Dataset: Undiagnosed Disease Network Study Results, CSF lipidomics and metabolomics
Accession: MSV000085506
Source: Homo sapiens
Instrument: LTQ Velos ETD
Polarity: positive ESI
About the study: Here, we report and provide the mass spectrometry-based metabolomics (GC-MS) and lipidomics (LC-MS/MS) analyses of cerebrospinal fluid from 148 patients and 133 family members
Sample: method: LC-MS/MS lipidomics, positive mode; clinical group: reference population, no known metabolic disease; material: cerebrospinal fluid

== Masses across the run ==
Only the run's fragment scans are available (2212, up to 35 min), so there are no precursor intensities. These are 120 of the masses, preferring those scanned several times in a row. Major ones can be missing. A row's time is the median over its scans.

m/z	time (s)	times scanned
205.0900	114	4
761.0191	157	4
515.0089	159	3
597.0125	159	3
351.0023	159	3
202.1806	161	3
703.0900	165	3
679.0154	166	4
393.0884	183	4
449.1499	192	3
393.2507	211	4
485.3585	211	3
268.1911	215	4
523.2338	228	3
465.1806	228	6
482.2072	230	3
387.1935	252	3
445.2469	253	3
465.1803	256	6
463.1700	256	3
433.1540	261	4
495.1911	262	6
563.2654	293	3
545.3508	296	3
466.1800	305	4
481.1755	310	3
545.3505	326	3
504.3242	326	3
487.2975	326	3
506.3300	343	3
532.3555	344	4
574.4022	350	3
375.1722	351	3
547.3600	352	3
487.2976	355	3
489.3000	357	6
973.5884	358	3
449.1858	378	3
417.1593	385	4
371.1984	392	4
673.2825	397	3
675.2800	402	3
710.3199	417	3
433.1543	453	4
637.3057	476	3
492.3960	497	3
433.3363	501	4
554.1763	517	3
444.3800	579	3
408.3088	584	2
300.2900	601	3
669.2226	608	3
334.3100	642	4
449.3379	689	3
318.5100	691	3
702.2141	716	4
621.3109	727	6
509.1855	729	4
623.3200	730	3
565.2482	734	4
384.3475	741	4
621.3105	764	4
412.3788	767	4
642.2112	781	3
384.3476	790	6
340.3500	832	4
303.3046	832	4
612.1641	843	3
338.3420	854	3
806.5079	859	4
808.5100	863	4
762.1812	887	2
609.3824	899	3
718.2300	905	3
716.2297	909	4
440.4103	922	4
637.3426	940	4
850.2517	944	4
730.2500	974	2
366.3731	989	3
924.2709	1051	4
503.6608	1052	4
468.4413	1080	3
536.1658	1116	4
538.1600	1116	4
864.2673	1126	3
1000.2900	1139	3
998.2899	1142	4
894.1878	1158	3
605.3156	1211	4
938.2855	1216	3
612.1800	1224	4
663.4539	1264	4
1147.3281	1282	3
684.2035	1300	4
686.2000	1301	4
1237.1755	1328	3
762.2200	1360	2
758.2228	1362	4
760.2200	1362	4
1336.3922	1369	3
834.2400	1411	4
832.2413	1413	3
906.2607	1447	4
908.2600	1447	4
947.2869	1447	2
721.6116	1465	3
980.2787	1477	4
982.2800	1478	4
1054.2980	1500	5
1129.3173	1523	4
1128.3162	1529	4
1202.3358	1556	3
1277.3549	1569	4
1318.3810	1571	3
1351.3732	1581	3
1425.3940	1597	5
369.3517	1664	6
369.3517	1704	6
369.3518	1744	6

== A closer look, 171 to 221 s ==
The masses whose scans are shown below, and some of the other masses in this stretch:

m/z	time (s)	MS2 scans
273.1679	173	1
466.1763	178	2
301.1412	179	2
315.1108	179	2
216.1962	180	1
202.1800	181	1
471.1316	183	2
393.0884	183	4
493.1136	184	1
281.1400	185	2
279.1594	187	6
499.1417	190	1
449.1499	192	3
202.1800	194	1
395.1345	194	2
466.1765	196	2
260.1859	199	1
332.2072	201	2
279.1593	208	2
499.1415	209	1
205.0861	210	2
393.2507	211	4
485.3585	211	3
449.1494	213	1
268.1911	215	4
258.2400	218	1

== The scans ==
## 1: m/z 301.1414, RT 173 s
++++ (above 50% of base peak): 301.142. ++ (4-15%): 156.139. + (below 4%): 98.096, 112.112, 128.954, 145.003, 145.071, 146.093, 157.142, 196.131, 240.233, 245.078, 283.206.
Best ion formula, uncertain: C16H22NaO4+. This scan alone may not settle the call.

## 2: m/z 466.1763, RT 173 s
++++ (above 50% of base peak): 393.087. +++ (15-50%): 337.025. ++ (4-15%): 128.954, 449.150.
Tentative formulas, best first: C28H24N3O4+, score 0.65. If C28H24N3O4+: peaks explained: 449.150 C28H21N2O4+, 393.087 C24H13N2O4+.

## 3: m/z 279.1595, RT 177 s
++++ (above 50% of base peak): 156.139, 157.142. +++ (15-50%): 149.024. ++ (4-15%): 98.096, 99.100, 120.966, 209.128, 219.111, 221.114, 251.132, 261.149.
Composition C16H23O4+; not identified further. This scan alone may not settle the call.

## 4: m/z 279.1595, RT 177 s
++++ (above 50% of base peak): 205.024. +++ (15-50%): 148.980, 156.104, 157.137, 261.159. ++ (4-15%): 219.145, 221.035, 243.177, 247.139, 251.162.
Best ion formula, uncertain: C16H23O4+. This scan alone may not settle the call. Some main peaks are unassigned, so the spectrum may be mixed.

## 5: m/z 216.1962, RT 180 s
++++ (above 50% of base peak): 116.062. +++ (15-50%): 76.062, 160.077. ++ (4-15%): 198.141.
Best ion formula, uncertain: C12H26NO2+.

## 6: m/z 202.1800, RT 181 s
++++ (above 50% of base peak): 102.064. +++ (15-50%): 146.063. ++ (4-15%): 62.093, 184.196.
Best ion formula, uncertain: C11H24NO2+. Some main peaks are unassigned, so the spectrum may be mixed.

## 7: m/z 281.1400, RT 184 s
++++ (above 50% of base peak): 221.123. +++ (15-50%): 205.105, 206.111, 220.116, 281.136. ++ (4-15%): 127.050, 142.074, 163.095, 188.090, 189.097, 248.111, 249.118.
Best ion formula, uncertain: C15H21O5+. The call may need more than this one scan. Some main peaks are unassigned, so the spectrum may be mixed.

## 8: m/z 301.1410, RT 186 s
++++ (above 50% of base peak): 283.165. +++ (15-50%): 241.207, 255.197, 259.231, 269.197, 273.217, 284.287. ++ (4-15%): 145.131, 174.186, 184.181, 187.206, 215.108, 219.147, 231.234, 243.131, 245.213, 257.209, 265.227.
Composition C16H22NaO4+; not identified further. This ion alone may not settle the call.

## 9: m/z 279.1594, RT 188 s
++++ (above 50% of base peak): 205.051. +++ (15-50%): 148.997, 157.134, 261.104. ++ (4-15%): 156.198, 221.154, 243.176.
Composition C16H23O4+; not identified further. This scan alone may not settle the call. Some main peaks are unassigned, so the spectrum may be mixed.

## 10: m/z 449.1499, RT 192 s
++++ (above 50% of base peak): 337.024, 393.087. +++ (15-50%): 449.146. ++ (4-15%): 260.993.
Mass differences fit C4H8 to 393.087. Tentative formulas, best first: C20H25N4O6S+, score 0.22.

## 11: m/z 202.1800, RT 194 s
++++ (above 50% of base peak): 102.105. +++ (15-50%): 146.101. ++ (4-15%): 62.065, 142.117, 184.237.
Tentative formulas, best first: C11H24NO2+, score 0.16.

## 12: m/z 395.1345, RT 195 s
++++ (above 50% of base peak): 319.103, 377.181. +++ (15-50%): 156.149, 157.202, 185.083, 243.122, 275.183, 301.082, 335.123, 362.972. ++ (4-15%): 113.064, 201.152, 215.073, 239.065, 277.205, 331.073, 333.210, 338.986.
Mass differences fit C6H12O6 to 215.073. By mass alone: 156.149 C8H18N3+.

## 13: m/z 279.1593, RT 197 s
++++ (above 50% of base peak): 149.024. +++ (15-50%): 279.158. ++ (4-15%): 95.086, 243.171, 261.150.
C16H23O4+; most likely C16H22O4 as [M+H]+. No structure assigned. Likely class: Benzene and substituted derivatives.
Fragment ions: 279.158 = C16H23O4+ precursor; 261.150 = C16H21O3+ loss of H2O; 149.024 = C8H5O3+; 95.086 = C7H11+

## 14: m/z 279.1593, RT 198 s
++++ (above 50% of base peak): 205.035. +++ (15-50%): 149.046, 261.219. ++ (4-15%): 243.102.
Composition C16H23O4+; not identified further. This scan alone may not settle the call. Some main peaks are unassigned, so the spectrum may be mixed.

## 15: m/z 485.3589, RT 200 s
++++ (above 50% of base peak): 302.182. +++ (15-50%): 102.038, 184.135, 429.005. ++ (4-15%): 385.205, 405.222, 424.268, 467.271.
C26H49N2O6+; most likely C26H48N2O6 as [M+H]+. No structure assigned. This scan alone may not settle the call.
Candidates for C26H48N2O6 [M+H]+, with the chance of each: CC1(C)CC(OC(=O)CCC(=O)OC2CC(C)(C)N(CCO)C(C)(C)C2)CC(C)(C)N1CCO (0.44); CCON1C(C)(C)CC(OC(=O)CCC(=O)OC2CC(C)(C)N(OCC)C(C)(C)C2)CC1(C)C (0.05); none of these (0.51)

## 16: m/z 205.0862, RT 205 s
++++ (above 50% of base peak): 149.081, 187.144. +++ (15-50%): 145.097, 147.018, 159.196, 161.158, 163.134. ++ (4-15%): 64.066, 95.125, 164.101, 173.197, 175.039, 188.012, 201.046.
Best ion formula, uncertain: C12H13O3+. This scan alone may not settle the call. Some main peaks are unassigned, so the spectrum may be mixed.

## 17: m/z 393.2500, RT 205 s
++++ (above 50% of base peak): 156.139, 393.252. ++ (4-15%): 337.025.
Best ion formula, uncertain: C20H33N4O4+. This scan alone may not settle the call.
Fragment ions: 393.252 = C20H33N4O4+ precursor; 156.139 = C9H18NO+

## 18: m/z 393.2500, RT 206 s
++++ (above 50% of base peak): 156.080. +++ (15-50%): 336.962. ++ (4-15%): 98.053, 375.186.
Best ion formula, uncertain: C20H33N4O4+.
Fragment ions: 156.080 = C11H10N+

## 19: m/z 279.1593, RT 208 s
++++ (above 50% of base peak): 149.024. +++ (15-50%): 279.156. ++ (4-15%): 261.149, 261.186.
C16H23O4+; most likely C16H22O4 as [M+H]+. No structure assigned. Likely class: Benzene and substituted derivatives.
Fragment ions: 261.149 = C16H21O3+ loss of H2O; 149.024 = C8H5O3+

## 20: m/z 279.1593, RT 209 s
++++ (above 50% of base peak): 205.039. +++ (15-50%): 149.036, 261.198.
Composition C16H23O4+; not identified further. This scan alone may not settle the call. Some main peaks are unassigned, so the spectrum may be mixed.

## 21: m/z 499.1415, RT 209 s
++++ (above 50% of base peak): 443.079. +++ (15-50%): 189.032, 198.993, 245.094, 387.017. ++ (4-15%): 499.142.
Mass differences fit C4H8 to 443.079. Tentative formulas, best first: C24H28NaO8S+, score 0.17.

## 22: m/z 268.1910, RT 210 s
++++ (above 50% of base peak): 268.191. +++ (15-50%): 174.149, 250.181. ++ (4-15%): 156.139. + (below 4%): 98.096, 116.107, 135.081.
C15H26NO3+; most likely C15H25NO3 as [M+H]+. No structure assigned.
Fragment ions: 268.191 = C15H26NO3+ precursor; 250.181 = C15H24NO2+ loss of H2O; 174.149 = C9H20NO2+ loss of C6H6O; 156.139 = C9H18NO+; 135.081 = C9H11O+; 116.107 = C6H14NO+; 98.096 = C6H12N+
Candidates for C15H25NO3 [M+H]+, with the chance of each: CC(O)CN(CC(C)O)CC(C)Oc1ccccc1 (in silico) (0.14); CC(O)CN(CC(C)O)C(C)COc1ccccc1 (in silico) (0.05); none of these (0.81)

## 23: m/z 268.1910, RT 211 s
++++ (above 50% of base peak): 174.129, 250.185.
C15H26NO3+; most likely C15H25NO3 as [M+H]+. No structure assigned.

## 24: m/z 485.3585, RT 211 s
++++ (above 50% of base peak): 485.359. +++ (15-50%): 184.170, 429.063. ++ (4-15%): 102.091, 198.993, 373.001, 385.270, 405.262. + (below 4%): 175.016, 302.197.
Best ion formula, uncertain: C26H49N2O6+.

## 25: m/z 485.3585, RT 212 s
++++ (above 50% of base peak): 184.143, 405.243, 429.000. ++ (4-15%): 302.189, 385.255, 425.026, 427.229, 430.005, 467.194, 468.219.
Best ion formula, uncertain: C26H49N2O6+. This scan alone may not settle the call. Some main peaks are unassigned, so the spectrum may be mixed.

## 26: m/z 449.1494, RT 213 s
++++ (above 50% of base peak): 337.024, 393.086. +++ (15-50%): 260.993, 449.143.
Mass differences fit C4H8 to 393.086. Tentative formulas, best first: C20H25N4O6S+, score 0.22.

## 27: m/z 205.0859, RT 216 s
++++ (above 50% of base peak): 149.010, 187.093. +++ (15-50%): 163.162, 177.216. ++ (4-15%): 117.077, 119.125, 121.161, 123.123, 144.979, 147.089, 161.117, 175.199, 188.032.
Best ion formula, uncertain: C12H13O3+. This scan alone may not settle the call. Some main peaks are unassigned, so the spectrum may be mixed.

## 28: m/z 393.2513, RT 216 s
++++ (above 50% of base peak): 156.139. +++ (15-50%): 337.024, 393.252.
Best ion formula, uncertain: C20H33N4O4+. This scan alone may not settle the call.
Fragment ions: 393.252 = C20H33N4O4+ precursor; 156.139 = C9H18NO+

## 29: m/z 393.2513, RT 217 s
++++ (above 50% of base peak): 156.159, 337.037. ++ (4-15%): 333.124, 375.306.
Best ion formula, uncertain: C20H33N4O4+. This scan alone may not settle the call. Some main peaks are unassigned, so the spectrum may be mixed.

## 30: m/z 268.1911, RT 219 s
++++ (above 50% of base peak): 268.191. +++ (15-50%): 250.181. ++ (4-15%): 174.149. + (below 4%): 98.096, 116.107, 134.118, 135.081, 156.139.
C15H26NO3+; most likely C15H25NO3 as [M+H]+. No structure assigned. Likely class: Phenol ethers.
Fragment ions: 268.191 = C15H26NO3+ precursor; 250.181 = C15H24NO2+ loss of H2O; 174.149 = C9H20NO2+ loss of C6H6O; 156.139 = C9H18NO+; 135.081 = C9H11O+; 134.118 = C6H16NO2+; 116.107 = C6H14NO+; 98.096 = C6H12N+
Candidates for C15H25NO3 [M+H]+, with the chance of each: CC(O)CN(CC(C)O)CC(C)Oc1ccccc1 (in silico) (0.14); CC(O)CN(CC(C)O)C(C)COc1ccccc1 (in silico) (0.05); none of these (0.81)

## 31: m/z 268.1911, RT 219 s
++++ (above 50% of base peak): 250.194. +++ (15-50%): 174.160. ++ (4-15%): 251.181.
Best ion formula, uncertain: C15H26NO3+.

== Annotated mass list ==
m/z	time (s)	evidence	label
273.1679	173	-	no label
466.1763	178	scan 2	no label
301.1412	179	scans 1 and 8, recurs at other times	tentatively C16H22NaO4+ (perhaps background, or a peak's tail)
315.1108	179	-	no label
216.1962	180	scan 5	tentatively C12H26NO2+
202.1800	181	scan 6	tentatively C11H24NO2+ (the spectrum may be mixed)
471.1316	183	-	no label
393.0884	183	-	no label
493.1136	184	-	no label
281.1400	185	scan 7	tentatively C15H21O5+ (the spectrum may be mixed)
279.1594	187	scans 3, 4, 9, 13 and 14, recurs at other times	probably C16H22O4 [M+H]+ (perhaps background, or a peak's tail)
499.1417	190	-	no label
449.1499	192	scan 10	no label
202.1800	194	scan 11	no label
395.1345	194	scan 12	no label
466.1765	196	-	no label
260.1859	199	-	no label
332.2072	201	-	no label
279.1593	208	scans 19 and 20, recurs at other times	probably C16H22O4 [M+H]+ (perhaps background, or a peak's tail)
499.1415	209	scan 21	no label
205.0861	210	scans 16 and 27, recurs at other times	tentatively C12H13O3+ (the spectrum may be mixed) (perhaps background, or a peak's tail)
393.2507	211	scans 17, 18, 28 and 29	tentatively C20H33N4O4+
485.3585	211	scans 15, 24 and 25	probably C26H48N2O6 [M+H]+
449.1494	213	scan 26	no label
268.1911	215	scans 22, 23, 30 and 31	probably C15H25NO3 [M+H]+
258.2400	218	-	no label